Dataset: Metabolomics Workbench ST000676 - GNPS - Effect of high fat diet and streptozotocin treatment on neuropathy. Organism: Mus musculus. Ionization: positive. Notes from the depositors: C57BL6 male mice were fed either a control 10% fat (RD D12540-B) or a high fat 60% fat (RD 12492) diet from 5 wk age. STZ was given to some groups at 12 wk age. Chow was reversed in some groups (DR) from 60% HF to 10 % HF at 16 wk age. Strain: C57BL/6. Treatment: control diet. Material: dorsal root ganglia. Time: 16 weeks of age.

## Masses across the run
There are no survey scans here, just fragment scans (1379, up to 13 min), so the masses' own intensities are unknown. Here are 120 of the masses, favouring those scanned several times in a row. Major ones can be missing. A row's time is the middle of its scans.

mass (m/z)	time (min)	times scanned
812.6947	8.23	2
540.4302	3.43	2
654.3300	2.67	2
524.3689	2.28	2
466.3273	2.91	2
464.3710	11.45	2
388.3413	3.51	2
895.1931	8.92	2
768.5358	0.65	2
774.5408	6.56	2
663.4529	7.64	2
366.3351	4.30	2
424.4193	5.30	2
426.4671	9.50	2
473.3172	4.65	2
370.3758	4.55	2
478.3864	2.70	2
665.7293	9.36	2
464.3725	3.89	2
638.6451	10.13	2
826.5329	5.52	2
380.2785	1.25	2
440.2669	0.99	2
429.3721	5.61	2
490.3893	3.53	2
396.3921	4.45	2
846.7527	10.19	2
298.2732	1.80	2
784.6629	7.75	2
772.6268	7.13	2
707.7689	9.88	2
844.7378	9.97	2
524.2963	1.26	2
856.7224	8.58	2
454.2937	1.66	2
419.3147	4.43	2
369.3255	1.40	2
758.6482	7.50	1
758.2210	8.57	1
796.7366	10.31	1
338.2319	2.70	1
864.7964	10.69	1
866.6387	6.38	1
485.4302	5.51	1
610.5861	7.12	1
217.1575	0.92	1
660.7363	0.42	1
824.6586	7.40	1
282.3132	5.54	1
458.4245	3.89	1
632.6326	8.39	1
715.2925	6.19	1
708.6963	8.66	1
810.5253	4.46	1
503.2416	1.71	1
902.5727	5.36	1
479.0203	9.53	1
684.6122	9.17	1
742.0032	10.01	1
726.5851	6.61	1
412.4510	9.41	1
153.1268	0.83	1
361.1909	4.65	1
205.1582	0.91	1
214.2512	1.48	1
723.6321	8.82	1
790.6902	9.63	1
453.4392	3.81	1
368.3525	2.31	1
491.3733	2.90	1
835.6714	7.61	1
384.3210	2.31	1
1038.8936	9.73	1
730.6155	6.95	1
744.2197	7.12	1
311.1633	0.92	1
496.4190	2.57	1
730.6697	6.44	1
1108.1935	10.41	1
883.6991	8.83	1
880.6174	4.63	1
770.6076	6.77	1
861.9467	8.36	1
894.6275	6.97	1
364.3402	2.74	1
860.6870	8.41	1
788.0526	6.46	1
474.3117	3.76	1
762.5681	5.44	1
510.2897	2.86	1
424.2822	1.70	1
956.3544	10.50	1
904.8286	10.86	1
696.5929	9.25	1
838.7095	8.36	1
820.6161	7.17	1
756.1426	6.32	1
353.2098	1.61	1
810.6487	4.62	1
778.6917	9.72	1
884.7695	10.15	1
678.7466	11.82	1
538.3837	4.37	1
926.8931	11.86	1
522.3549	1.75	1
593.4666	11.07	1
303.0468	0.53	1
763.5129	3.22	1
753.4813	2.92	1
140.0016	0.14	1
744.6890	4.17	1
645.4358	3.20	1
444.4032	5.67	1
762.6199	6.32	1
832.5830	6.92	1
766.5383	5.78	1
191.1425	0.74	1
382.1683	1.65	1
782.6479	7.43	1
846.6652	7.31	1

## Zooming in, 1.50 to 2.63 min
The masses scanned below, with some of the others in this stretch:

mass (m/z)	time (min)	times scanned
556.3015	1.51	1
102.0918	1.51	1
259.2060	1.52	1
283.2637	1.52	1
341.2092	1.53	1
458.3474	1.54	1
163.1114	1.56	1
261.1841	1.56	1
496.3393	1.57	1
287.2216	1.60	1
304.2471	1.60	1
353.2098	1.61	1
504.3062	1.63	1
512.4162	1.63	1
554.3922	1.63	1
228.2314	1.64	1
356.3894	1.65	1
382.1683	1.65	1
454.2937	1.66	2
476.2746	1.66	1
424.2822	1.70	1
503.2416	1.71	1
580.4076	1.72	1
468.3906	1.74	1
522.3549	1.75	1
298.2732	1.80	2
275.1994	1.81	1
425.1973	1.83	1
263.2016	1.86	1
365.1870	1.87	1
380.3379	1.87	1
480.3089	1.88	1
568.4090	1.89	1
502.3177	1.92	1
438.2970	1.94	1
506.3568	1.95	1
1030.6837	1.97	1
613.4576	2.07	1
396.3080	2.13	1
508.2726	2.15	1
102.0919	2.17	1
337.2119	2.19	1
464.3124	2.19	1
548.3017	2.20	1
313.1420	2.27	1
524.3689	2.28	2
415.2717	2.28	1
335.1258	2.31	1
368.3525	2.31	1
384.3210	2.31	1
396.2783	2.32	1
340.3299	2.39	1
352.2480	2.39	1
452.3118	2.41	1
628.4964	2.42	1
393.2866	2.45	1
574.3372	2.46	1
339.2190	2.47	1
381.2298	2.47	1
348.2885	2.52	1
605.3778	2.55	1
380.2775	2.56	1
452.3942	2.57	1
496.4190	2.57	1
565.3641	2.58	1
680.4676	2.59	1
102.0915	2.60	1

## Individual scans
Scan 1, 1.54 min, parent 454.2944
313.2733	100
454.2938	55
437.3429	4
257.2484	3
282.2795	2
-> Fragments are those of a lysophosphatidylethanolamine. Mass fits LPE 16:0, C21H44NO7P, as [M+H]+.

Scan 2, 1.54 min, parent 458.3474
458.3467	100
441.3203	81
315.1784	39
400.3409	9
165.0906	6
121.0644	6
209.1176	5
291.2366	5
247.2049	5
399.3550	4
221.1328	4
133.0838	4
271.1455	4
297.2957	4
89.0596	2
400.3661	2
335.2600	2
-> Likely formula C25H44O6 ([M+NH4]+, ion C25H48NO6+).
Candidates for C25H44O6 [M+NH4]+, with the chance of each: CCCCCCC(C)(C)c1ccc(OCCOCCOCCOCCOCCO)cc1: 0.50; CCCCCCCCCc1ccc(OCCOCCOCCOCCOCCO)cc1: 0.06; CCC(C)CCC(CC)c1ccc(OCCOCCOCCOCCOCCO)cc1: 0.04; CCCCCC(C)(CC)c1ccc(OCCOCCOCCOCCOCCO)cc1: 0.04; none of these: 0.36

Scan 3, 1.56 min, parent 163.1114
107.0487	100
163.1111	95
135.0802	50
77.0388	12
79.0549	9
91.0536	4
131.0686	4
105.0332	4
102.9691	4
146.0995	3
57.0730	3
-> Ion formula C11H15O+; adduct and structure open.

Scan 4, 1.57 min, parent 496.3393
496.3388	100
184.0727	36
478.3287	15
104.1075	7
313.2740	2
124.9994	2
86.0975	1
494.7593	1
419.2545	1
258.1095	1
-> LPC 16:0, C24H50NO7P, [M+H]+; lysophosphatidylcholine by its class-specific fragments. Branching and the place of the chain on the backbone are not determined.

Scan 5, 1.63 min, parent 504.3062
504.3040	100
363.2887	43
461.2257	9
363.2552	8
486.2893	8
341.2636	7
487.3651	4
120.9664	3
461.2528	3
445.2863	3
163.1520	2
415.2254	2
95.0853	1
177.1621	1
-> Lipid: LPE 20:3 (C25H46NO7P, [M+H]+). Double-bond position and branching are not determined.

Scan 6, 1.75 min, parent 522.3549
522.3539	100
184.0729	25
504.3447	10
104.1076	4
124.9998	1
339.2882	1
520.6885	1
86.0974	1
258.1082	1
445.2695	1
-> lysophosphatidylcholine; LPC 18:1; C26H52NO7P; [M+H]+.

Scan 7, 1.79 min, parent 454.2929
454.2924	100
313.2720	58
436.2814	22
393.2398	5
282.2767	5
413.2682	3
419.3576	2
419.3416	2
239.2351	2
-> Fragments are those of a lysophosphatidylethanolamine. Mass fits LPE 16:0, C21H44NO7P, as [M+H]+.

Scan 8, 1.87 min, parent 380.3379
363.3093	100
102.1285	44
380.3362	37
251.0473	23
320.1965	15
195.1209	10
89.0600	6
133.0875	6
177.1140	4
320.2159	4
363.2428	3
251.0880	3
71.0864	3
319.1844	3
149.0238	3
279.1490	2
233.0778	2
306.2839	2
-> Ion formula C20H46NO5+; adduct and structure open. Class: Organooxygen compounds.

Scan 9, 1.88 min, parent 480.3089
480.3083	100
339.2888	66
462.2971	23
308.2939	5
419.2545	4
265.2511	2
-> Lipid: LPE 18:1 (C23H46NO7P, [M+H]+). Double-bond position and branching are not determined.

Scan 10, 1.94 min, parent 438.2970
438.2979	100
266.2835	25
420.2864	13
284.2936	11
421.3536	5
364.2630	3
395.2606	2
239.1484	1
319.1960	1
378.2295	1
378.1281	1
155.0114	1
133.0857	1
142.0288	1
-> Tentative: LPE O-16:1 (C21H44NO6P, [M+H]+).

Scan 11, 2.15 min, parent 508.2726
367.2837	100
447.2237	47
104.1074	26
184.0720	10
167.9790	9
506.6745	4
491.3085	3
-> Small ions: 104.1074 C5H14NO+. Candidate ion formulas, none certain: C23H42NO11+ 0.23. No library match.

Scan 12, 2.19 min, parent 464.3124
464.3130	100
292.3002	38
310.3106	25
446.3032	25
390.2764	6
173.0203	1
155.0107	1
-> Lipid LPE O-18:2 (C23H46NO6P, [M+H]+); chains and positions are not fixed.

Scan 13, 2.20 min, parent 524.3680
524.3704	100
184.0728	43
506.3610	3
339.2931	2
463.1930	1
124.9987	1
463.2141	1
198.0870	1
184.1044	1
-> Ion formula C26H55NO7P+; adduct and structure open. Class: Glycerophospholipids.

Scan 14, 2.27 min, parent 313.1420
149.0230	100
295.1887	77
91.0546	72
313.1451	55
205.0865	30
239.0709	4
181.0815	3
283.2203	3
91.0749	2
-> Benzyl butyl phthalate, CCCCOC(=O)c1ccccc1C(=O)OCc1ccccc1 or a close isomer (C19H20O4, [M+H]+).

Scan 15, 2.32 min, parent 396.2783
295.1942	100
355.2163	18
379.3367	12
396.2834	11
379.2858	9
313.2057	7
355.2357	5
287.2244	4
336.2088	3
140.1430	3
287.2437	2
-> No confident formula. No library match.

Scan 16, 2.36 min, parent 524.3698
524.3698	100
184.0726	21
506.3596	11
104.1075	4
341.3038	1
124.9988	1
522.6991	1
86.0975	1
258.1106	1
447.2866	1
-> Lipid: LPC 18:0 (C26H54NO7P, [M+H]+).

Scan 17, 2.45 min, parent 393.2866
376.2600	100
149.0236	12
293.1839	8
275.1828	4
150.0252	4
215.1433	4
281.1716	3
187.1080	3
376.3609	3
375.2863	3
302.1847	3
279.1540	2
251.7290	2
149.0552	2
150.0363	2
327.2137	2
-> Precursor loses NH3 to 376.2600. Candidate ion formulas, none certain: C21H37N4O3+ 0.70. The first would be C21H36N4O3 as [M+H]+. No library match.

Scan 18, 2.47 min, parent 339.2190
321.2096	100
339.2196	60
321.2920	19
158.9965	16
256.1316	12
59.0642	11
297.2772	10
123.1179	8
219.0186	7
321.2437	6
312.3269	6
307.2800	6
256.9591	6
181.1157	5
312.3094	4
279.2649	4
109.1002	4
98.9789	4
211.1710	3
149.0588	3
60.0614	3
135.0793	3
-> Precursor loses H2O to 321.2096. Candidate ion formulas, none certain: C18H32N2O2P+ 0.12. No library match.

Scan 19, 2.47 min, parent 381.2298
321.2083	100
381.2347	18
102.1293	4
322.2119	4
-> Precursor loses C2H4O2 to 321.2083. Candidate ion formulas, none certain: C18H37O6S+ 0.17. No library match.

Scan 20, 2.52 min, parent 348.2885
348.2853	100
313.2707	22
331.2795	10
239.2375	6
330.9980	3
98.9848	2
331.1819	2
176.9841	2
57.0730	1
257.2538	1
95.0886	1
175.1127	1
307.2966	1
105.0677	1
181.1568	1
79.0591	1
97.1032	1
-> Best ion formula, uncertain: C20H39NNaO2+. Another ion of the same compound would help confirm this.

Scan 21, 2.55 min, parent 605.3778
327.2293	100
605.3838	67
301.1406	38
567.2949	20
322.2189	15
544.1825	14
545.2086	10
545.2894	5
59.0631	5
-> Best ion formula, uncertain: C31H58O9P+. Another ion of the same compound would help confirm this.

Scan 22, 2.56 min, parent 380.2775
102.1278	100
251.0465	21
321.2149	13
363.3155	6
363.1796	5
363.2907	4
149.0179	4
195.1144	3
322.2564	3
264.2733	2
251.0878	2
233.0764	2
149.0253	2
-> Small ions: 102.1278 C6H16N+. Candidate ion formulas, none certain: C22H38NO4+ 0.14. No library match.

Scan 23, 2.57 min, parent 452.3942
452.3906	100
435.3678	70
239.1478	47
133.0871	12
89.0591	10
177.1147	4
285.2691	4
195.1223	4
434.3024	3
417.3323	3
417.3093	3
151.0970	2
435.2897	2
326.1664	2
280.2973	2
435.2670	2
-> Precursor loses NH3 to 435.3678. Small ions: 89.0591 C4H9O2+. No confident formula. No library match.

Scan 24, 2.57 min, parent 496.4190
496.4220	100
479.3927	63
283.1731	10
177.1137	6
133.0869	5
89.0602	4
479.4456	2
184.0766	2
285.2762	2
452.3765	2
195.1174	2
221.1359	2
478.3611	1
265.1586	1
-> Precursor loses NH3 to 479.3927. Likely formula C26H54O7 ([M+NH4]+, ion C26H58NO7+). This scan alone may not settle the call.

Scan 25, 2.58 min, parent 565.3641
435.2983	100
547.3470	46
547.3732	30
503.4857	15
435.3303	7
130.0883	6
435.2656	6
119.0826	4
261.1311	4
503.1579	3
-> Likely formula C31H52N2O5S ([M+H]+, ion C31H53N2O5S+). This scan alone may not settle the call.

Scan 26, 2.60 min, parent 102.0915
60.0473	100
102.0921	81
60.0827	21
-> Best ion formula, uncertain: C5H12NO+.

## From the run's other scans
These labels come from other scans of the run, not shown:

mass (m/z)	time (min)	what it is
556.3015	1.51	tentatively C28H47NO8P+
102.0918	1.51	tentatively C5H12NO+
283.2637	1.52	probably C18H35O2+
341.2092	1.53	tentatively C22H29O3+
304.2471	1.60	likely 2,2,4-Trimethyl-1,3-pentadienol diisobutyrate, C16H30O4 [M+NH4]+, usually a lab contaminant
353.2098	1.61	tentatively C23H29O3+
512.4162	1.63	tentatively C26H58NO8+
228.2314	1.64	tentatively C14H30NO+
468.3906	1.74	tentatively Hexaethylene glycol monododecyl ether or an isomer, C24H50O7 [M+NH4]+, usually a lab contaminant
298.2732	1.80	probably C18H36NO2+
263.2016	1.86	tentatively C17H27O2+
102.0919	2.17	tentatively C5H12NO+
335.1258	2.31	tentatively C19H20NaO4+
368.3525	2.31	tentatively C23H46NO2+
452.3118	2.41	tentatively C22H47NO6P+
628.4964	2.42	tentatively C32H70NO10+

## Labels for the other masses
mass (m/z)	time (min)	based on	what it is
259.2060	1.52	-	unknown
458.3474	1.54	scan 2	probably C25H44O6 [M+NH4]+
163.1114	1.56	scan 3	C11H15O+
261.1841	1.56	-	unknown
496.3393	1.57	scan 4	LPC 16:0, C24H50NO7P [M+H]+
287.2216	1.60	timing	probably [M+H]+ of the molecule that gives 304.2471 (C16H30O4), usually a lab contaminant
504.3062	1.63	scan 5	LPE 20:3, C25H46NO7P [M+H]+
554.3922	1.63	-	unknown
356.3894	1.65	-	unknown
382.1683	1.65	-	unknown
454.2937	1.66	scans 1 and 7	LPE 16:0, C21H44NO7P [M+H]+
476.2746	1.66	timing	probably [M+Na]+ of the molecule that gives 454.2937 (LPE 16:0)
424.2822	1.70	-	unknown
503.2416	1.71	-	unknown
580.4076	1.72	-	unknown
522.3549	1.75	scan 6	LPC 18:1, C26H52NO7P [M+H]+
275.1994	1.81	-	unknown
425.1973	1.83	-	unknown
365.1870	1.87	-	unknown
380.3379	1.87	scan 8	C20H46NO5+
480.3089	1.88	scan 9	LPE 18:1, C23H46NO7P [M+H]+
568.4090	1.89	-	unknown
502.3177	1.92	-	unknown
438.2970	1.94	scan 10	tentatively LPE O-16:1 or an isomer, C21H44NO6P [M+H]+
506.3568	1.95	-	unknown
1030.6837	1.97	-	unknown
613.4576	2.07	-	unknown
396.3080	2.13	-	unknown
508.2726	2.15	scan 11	unknown
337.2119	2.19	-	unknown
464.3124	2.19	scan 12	LPE O-18:2, C23H46NO6P [M+H]+
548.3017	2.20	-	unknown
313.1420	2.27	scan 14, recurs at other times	Benzyl butyl phthalate or an isomer, C19H20O4 [M+H]+, usually a lab contaminant (perhaps background, or a peak's tail)
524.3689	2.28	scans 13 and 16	LPC 18:0, C26H54NO7P [M+H]+
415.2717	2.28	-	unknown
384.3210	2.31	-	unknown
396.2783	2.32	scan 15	unknown
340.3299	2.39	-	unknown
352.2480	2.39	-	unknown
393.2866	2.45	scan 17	unknown
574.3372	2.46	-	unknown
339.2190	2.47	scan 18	unknown
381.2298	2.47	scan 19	unknown
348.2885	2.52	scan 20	tentatively C20H39NNaO2+
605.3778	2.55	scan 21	tentatively C31H58O9P+
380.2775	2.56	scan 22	unknown
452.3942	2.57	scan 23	unknown
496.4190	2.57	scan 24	probably C26H54O7 [M+NH4]+
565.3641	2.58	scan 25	probably C31H52N2O5S [M+H]+
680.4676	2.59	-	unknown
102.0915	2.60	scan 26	tentatively C5H12NO+

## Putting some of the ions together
- At 1.60 min, 2 masses probably come from one molecule, likely 2,2,4-Trimethyl-1,3-pentadienol diisobutyrate (C16H30O4), usually a lab contaminant: 304.2471 [M+NH4]+ and 287.2216 [M+H]+.
- At 1.66 min, 2 masses probably come from one molecule, LPE 16:0 (C21H44NO7P): 454.2937 [M+H]+ and 476.2746 [M+Na]+.